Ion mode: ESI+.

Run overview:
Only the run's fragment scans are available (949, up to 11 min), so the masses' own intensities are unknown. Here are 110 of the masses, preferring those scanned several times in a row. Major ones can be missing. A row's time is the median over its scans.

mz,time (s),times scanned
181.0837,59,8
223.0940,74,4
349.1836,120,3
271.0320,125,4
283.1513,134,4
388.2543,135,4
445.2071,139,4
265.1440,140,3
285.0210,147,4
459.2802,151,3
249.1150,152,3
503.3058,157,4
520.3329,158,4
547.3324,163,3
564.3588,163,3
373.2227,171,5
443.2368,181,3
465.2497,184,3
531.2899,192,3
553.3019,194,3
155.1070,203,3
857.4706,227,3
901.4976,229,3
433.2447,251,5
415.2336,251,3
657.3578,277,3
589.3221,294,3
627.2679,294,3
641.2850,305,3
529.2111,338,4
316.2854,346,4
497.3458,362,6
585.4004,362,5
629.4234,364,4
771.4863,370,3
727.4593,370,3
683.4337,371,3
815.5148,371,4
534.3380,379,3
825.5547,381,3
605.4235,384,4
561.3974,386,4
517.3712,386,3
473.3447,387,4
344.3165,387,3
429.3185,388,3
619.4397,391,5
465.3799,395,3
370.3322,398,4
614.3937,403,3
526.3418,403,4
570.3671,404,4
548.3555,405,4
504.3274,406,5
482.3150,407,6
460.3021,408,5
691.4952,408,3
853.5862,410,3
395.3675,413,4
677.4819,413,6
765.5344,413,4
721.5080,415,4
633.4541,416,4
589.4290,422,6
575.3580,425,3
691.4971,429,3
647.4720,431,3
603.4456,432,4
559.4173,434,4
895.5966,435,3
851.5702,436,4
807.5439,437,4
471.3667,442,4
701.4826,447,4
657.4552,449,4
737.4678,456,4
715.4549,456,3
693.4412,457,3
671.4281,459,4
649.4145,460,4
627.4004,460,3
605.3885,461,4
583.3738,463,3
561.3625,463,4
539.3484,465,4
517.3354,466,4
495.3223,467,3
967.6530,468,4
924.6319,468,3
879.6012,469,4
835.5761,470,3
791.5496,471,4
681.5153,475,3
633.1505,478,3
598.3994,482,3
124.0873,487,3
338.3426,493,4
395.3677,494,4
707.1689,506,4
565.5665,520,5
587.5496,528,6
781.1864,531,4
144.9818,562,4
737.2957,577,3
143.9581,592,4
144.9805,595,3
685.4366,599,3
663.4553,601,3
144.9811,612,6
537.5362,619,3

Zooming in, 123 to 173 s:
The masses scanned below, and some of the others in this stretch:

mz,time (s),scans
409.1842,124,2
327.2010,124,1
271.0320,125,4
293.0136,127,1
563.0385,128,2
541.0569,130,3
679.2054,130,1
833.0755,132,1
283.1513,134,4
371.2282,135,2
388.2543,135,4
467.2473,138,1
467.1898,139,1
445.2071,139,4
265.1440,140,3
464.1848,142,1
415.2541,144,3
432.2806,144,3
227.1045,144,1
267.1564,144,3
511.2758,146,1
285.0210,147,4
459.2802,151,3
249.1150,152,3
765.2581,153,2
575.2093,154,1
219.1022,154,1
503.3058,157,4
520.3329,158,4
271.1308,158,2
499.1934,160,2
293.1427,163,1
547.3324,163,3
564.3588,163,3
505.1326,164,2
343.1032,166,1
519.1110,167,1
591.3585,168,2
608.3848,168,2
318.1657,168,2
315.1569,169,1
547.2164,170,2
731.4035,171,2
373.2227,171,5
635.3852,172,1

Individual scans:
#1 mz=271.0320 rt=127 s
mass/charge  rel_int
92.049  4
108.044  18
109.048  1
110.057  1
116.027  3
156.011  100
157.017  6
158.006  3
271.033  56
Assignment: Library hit: sulfamethizole; C9H10N4O2S2; [M+H]+; Cc1nnc(NS(=O)(=O)c2ccc(N)cc2)s1. No standard was run, so an isomer is possible. Compound class: Benzenoids / Benzene and substituted derivatives.
Peak formulas, by exact mass:
- m/z 271.033 precursor
- m/z 156.011 C6H6NO2S+ (piece *S(=O)(=O)c1ccc(N)cc1)
- m/z 116.027 C3H6N3S+
- m/z 108.044 C6H6NO+
- m/z 92.049 C6H6N+ (piece *c1ccc(N)cc1)

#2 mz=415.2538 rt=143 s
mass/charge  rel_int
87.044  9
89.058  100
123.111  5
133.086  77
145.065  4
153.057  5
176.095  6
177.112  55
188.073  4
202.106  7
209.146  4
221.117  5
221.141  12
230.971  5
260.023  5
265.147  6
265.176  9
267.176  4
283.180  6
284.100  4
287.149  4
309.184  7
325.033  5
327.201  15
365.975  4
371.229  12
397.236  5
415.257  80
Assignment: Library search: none. No confident formula. Low-mass fragments fit 133.086 C6H13O3+, 87.044 C4H7O2+. Possible markers: 133.086 (polyethylene glycol unit).

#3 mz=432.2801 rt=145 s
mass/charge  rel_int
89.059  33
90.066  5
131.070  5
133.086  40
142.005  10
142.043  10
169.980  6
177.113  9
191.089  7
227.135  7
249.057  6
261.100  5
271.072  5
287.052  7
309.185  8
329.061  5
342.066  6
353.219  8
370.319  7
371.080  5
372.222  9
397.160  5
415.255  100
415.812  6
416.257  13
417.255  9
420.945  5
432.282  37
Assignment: Best ion formula, uncertain: C18H42NO10+. This ion alone may not settle the call.
Peak formulas, by exact mass:
- m/z 432.282 precursor
- m/z 415.255 C18H39O10+ loss of NH3
- m/z 372.222 C15H34NO9+ loss of C3H8O
- m/z 133.086 C6H13O3+
- m/z 131.070 C6H11O3+
- m/z 89.059 C4H9O2+

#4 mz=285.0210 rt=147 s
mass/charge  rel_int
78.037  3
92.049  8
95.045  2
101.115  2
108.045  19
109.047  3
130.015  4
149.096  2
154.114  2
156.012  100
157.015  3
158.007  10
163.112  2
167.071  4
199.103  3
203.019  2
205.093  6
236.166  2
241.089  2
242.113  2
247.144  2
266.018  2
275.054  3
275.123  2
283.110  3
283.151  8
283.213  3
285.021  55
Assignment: [M+H]+ of C10H9ClN4O2S; best candidate, uncertain: Sulfachloropyridazine, Nc1ccc(S(=O)(=O)Nc2ccc(Cl)nn2)cc1. A better scan would help confirm this.
Possible structures for C10H9ClN4O2S [M+H]+ (probability):
- Sulfachloropyridazine, Nc1ccc(S(=O)(=O)Nc2ccc(Cl)nn2)cc1 54%
- Sulfaclozine, Nc1ccc(S(=O)(=O)Nc2cncc(Cl)n2)cc1 30%
- sulfachlorpyrazine, Nc1ccc(S(=O)(=O)Nc2cnc(Cl)cn2)cc1 5%
- not listed 11%
Peak formulas, by exact mass:
- m/z 285.021 precursor
- m/z 156.012 C6H6NO2S+
- m/z 108.045 C6H6NO+
- m/z 92.049 C6H6N+

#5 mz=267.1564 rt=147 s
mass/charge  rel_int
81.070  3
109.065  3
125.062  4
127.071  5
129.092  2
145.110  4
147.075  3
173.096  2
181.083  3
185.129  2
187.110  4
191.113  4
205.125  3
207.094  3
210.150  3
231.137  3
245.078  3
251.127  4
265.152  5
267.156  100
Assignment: Best ion formula, uncertain: C13H24NaO4+. A better scan would help confirm this.

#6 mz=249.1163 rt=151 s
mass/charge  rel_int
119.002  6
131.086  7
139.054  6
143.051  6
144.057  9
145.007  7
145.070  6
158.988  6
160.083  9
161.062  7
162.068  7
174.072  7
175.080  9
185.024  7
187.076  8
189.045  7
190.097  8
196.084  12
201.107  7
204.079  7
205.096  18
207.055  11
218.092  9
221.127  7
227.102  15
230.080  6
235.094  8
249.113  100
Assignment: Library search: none. No confident formula. Low-mass fragments fit 131.086 C10H11+.

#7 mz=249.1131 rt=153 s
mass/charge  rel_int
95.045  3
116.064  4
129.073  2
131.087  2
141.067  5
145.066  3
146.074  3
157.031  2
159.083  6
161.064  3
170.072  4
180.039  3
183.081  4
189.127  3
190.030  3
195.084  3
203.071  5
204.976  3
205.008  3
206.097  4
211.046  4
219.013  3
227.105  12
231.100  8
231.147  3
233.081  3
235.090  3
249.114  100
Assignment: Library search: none. No confident formula. Neutral losses: C2H6O to 203.071.

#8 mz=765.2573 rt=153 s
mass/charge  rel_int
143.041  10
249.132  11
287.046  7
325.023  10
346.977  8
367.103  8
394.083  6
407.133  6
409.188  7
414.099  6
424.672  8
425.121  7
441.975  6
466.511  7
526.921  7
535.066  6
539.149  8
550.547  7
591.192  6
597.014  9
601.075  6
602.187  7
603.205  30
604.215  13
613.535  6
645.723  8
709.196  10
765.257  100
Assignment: The ion is C34H46NaO18+.
Peak formulas, by exact mass:
- m/z 765.257 precursor
- m/z 709.196 C30H38NaO18+ loss of C4H8
- m/z 603.205 C28H36NaO13+
- m/z 591.192 C25H35O16+
- m/z 535.066 C21H20NaO15+
- m/z 407.133 C20H23O9+
- m/z 394.083 C25H14O5+•
- m/z 367.103 C17H19O9+
- m/z 249.132 C11H21O6+

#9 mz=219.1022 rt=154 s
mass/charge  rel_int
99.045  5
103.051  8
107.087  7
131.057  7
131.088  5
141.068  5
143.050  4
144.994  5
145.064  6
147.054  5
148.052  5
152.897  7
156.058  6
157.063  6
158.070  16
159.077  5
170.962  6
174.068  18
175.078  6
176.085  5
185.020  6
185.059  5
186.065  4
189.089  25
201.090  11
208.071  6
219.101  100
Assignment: Best ion formula, uncertain: C13H15O3+.

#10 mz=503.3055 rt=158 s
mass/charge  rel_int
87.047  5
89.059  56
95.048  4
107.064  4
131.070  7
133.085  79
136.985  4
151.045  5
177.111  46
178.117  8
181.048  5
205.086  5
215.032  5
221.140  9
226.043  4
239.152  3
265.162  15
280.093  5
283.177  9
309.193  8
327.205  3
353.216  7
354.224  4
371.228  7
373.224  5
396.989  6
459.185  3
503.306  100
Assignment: [M+H]+ of C22H46O12, probably undecaethylene glycol, OCCOCCOCCOCCOCCOCCOCCOCCOCCOCCOCCO. Likely class: Organooxygen compounds. A better scan would help confirm this.
Possible structures for C22H46O12 [M+H]+ (probability):
- undecaethylene glycol, OCCOCCOCCOCCOCCOCCOCCOCCOCCOCCOCCO 77%
- not listed 23%
Peak formulas, by exact mass:
- m/z 503.306 precursor
- m/z 371.228 C16H35O9+ (piece *OCCOCCOCCOCCOCCOCCOCCOCCO)
- m/z 353.216 C16H33O8+ (piece *CCOCCOCCOCCOCCOCCOCCOCCO)
- m/z 205.086 C12H13O3+
- m/z 177.111 C8H17O4+ (piece *CCOCCOCCOCCO)
- m/z 133.085 C6H13O3+ (piece *CCOCCOCCO)
- m/z 131.070 C6H11O3+
- m/z 95.048 C6H7O+
- m/z 89.059 C4H9O2+ (piece *CCOCCO)

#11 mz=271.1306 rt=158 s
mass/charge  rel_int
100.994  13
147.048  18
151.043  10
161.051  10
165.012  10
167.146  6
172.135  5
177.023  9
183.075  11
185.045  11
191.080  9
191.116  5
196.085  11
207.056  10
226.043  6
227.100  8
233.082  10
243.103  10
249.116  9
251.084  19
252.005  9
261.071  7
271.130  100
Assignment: Best ion formula, uncertain: C15H20NaO3+. A better scan would help confirm this.

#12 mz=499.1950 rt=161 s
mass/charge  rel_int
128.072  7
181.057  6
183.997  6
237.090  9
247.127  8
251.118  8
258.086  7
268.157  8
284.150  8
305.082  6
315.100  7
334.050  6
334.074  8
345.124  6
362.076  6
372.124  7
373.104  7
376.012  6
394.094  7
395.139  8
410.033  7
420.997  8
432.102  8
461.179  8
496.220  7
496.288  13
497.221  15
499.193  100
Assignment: Best ion formula, uncertain: C25H32NaO9+. A better scan would help confirm this.

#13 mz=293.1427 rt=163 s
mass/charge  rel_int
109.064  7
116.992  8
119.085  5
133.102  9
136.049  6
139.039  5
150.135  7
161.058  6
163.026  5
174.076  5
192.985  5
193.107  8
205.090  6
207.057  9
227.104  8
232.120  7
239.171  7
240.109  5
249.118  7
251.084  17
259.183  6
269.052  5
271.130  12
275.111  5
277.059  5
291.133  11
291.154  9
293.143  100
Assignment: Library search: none. No confident formula. Low-mass fragments fit 133.102 C10H13+, 119.085 C9H11+.

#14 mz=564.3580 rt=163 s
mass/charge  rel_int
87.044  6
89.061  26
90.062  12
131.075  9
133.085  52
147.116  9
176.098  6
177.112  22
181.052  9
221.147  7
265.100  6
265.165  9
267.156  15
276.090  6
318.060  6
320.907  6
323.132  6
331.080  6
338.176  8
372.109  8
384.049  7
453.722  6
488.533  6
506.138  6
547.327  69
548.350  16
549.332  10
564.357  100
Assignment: Best ion formula, uncertain: C24H54NO13+.

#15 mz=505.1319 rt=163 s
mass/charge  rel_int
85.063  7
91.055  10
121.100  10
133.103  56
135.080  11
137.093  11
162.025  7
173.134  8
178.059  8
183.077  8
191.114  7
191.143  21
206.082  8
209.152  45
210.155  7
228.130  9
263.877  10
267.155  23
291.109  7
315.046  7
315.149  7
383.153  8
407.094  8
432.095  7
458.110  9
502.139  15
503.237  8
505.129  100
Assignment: Best ion formula, uncertain: C22H26NaO12+. A better scan would help confirm this.

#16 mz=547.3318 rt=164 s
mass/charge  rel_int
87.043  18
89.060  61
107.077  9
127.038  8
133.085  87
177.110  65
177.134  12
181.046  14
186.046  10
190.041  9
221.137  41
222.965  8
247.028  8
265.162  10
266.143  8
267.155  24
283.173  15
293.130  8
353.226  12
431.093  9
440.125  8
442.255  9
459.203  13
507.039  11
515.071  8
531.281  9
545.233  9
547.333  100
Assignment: [M+H]+ of C24H50O13, probably dodecaethylene glycol, OCCOCCOCCOCCOCCOCCOCCOCCOCCOCCOCCOCCO.

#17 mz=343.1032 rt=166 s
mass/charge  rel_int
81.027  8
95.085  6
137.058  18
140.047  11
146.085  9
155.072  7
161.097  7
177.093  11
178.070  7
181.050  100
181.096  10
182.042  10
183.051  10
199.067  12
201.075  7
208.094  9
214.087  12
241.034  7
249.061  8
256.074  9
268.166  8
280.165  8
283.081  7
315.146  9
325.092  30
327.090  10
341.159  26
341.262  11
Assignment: The ion is C15H19O9+. A better scan would help confirm this.
Peak formulas, by exact mass:
- m/z 325.092 C15H17O8+ loss of H2O
- m/z 283.081 C13H15O7+ loss of C2H4O2
- m/z 241.034 C10H9O7+
- m/z 201.075 C9H13O5+
- m/z 181.050 C9H9O4+
- m/z 140.047 C7H8O3+•
- m/z 95.085 C7H11+

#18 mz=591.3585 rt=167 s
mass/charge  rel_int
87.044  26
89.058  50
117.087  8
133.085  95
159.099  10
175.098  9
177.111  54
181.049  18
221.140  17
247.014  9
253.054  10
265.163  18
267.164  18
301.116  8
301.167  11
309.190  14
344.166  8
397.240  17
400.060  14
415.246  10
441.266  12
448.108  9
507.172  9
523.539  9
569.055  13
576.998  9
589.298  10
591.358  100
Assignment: [M+H]+ of C26H54O14, probably HO-PEG13-OH, OCCOCCOCCOCCOCCOCCOCCOCCOCCOCCOCCOCCOCCO. Likely class: Organooxygen compounds.
Possible structures for C26H54O14 [M+H]+ (probability):
- HO-PEG13-OH, OCCOCCOCCOCCOCCOCCOCCOCCOCCOCCOCCOCCOCCO 85%
- not listed 15%
Peak formulas, by exact mass:
- m/z 591.358 precursor
- m/z 309.190 C14H29O7+ (piece *CCOCCOCCOCCOCCOCCOCCO)
- m/z 253.054 C8H13O9+
- m/z 181.049 C9H9O4+
- m/z 177.111 C8H17O4+ (piece *CCOCCOCCOCCO)
- m/z 133.085 C6H13O3+ (piece *CCOCCOCCO)
- m/z 87.044 C4H7O2+

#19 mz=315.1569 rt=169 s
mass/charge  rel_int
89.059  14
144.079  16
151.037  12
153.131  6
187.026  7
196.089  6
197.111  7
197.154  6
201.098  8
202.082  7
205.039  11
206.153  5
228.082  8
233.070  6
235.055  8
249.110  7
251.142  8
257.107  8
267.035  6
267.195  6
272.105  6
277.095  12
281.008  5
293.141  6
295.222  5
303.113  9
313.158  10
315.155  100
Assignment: Best ion formula, uncertain: C17H24NaO4+. A better scan would help confirm this.

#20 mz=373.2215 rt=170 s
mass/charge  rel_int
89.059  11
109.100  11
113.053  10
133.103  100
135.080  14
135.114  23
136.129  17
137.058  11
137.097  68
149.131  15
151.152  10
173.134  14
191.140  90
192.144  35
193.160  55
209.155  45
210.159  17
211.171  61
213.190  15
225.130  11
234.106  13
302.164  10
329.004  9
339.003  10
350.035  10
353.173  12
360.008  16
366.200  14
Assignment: The ion is C19H33O7+. A better scan would help confirm this. Some main peaks are unassigned, so the spectrum may be mixed.

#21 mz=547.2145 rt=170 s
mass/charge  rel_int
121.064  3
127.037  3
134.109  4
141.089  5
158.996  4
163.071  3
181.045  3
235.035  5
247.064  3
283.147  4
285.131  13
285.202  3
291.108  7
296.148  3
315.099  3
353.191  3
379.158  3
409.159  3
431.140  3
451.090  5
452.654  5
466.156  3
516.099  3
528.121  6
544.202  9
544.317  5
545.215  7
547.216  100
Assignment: Best ion formula, uncertain: C26H36NaO11+.

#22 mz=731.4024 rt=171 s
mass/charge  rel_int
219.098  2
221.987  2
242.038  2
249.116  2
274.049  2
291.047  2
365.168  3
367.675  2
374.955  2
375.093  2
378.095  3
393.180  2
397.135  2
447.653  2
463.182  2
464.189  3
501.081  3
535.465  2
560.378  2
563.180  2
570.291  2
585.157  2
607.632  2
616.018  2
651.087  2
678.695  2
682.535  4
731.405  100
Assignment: Best ion formula, uncertain: C31H64NaO17+. This ion alone may not settle the call.

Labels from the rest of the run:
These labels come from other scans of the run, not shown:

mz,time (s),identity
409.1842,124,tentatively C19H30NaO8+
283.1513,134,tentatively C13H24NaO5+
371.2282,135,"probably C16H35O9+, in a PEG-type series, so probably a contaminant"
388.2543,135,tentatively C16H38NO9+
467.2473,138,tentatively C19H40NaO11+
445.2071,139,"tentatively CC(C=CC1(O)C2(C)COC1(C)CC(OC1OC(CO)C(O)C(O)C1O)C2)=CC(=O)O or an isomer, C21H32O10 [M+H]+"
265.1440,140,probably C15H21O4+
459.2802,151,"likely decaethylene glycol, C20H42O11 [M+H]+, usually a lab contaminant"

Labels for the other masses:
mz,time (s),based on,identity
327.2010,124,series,"likely a PEG-type polymer or detergent, in a series 44.026 Da apart in neutral mass"
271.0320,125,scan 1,"putatively sulfamethizole, C9H10N4O2S2 [M+H]+, often an added standard"
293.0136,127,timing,"probably [M+Na]+ of the molecule that gives 271.0320 (putatively sulfamethizole), often an added standard"
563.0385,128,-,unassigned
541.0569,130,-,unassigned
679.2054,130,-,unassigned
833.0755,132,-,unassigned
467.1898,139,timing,probably [M+Na]+ of the molecule that gives 445.2071 (C21H32O10)
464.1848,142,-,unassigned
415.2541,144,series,"likely a PEG-type polymer or detergent, in a series 44.026 Da apart in neutral mass"
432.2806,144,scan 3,tentatively C18H42NO10+
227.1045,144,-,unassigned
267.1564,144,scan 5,tentatively C13H24NaO4+
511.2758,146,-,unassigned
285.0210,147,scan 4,"tentatively Sulfachloropyridazine, C10H9ClN4O2S [M+H]+, often an added standard"
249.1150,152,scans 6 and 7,unassigned
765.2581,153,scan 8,C34H46NaO18+
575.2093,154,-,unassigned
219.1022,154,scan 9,tentatively C13H15O3+
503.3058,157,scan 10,"likely undecaethylene glycol, C22H46O12 [M+H]+, usually a lab contaminant"
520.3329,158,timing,"probably [M+NH4]+ of the molecule that gives 503.3058 (likely undecaethylene glycol), usually a lab contaminant"
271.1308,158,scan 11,tentatively C15H20NaO3+
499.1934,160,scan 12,tentatively C25H32NaO9+
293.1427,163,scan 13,unassigned
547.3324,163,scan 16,"likely dodecaethylene glycol, C24H50O13 [M+H]+, usually a lab contaminant"
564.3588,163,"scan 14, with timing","probably [M+NH4]+ of the molecule that gives 547.3324 (likely dodecaethylene glycol), usually a lab contaminant"
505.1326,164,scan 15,tentatively C22H26NaO12+
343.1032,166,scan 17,probably C15H19O9+
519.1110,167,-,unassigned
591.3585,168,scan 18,"likely HO-PEG13-OH, C26H54O14 [M+H]+, usually a lab contaminant"
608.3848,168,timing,"probably [M+NH4]+ of the molecule that gives 591.3585 (likely HO-PEG13-OH), usually a lab contaminant"
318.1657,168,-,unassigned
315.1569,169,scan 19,tentatively C17H24NaO4+
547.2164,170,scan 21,tentatively C26H36NaO11+
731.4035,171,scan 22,tentatively C31H64NaO17+
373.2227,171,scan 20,probably C19H33O7+ (the spectrum may be mixed)
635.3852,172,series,"likely a PEG-type polymer or detergent, in a series 44.026 Da apart in neutral mass"

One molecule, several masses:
- At 125 s, 2 masses probably come from one molecule, putatively sulfamethizole (C9H10N4O2S2), often an added standard: 271.0320 [M+H]+ and 293.0136 [M+Na]+.
- At 139 s, 2 masses probably come from one molecule, tentatively CC(C=CC1(O)C2(C)COC1(C)CC(OC1OC(CO)C(O)C(O)C1O)C2)=CC(=O)O or an isomer (C21H32O10): 445.2071 [M+H]+ and 467.1898 [M+Na]+.
- At 157 s, 2 masses probably come from one molecule, likely undecaethylene glycol (C22H46O12), usually a lab contaminant: 503.3058 [M+H]+ and 520.3329 [M+NH4]+.
- At 163 s, 2 masses probably come from one molecule, likely dodecaethylene glycol (C24H50O13), usually a lab contaminant: 547.3324 [M+H]+ and 564.3588 [M+NH4]+.
- At 168 s, 2 masses probably come from one molecule, likely HO-PEG13-OH (C26H54O14), usually a lab contaminant: 591.3585 [M+H]+ and 608.3848 [M+NH4]+.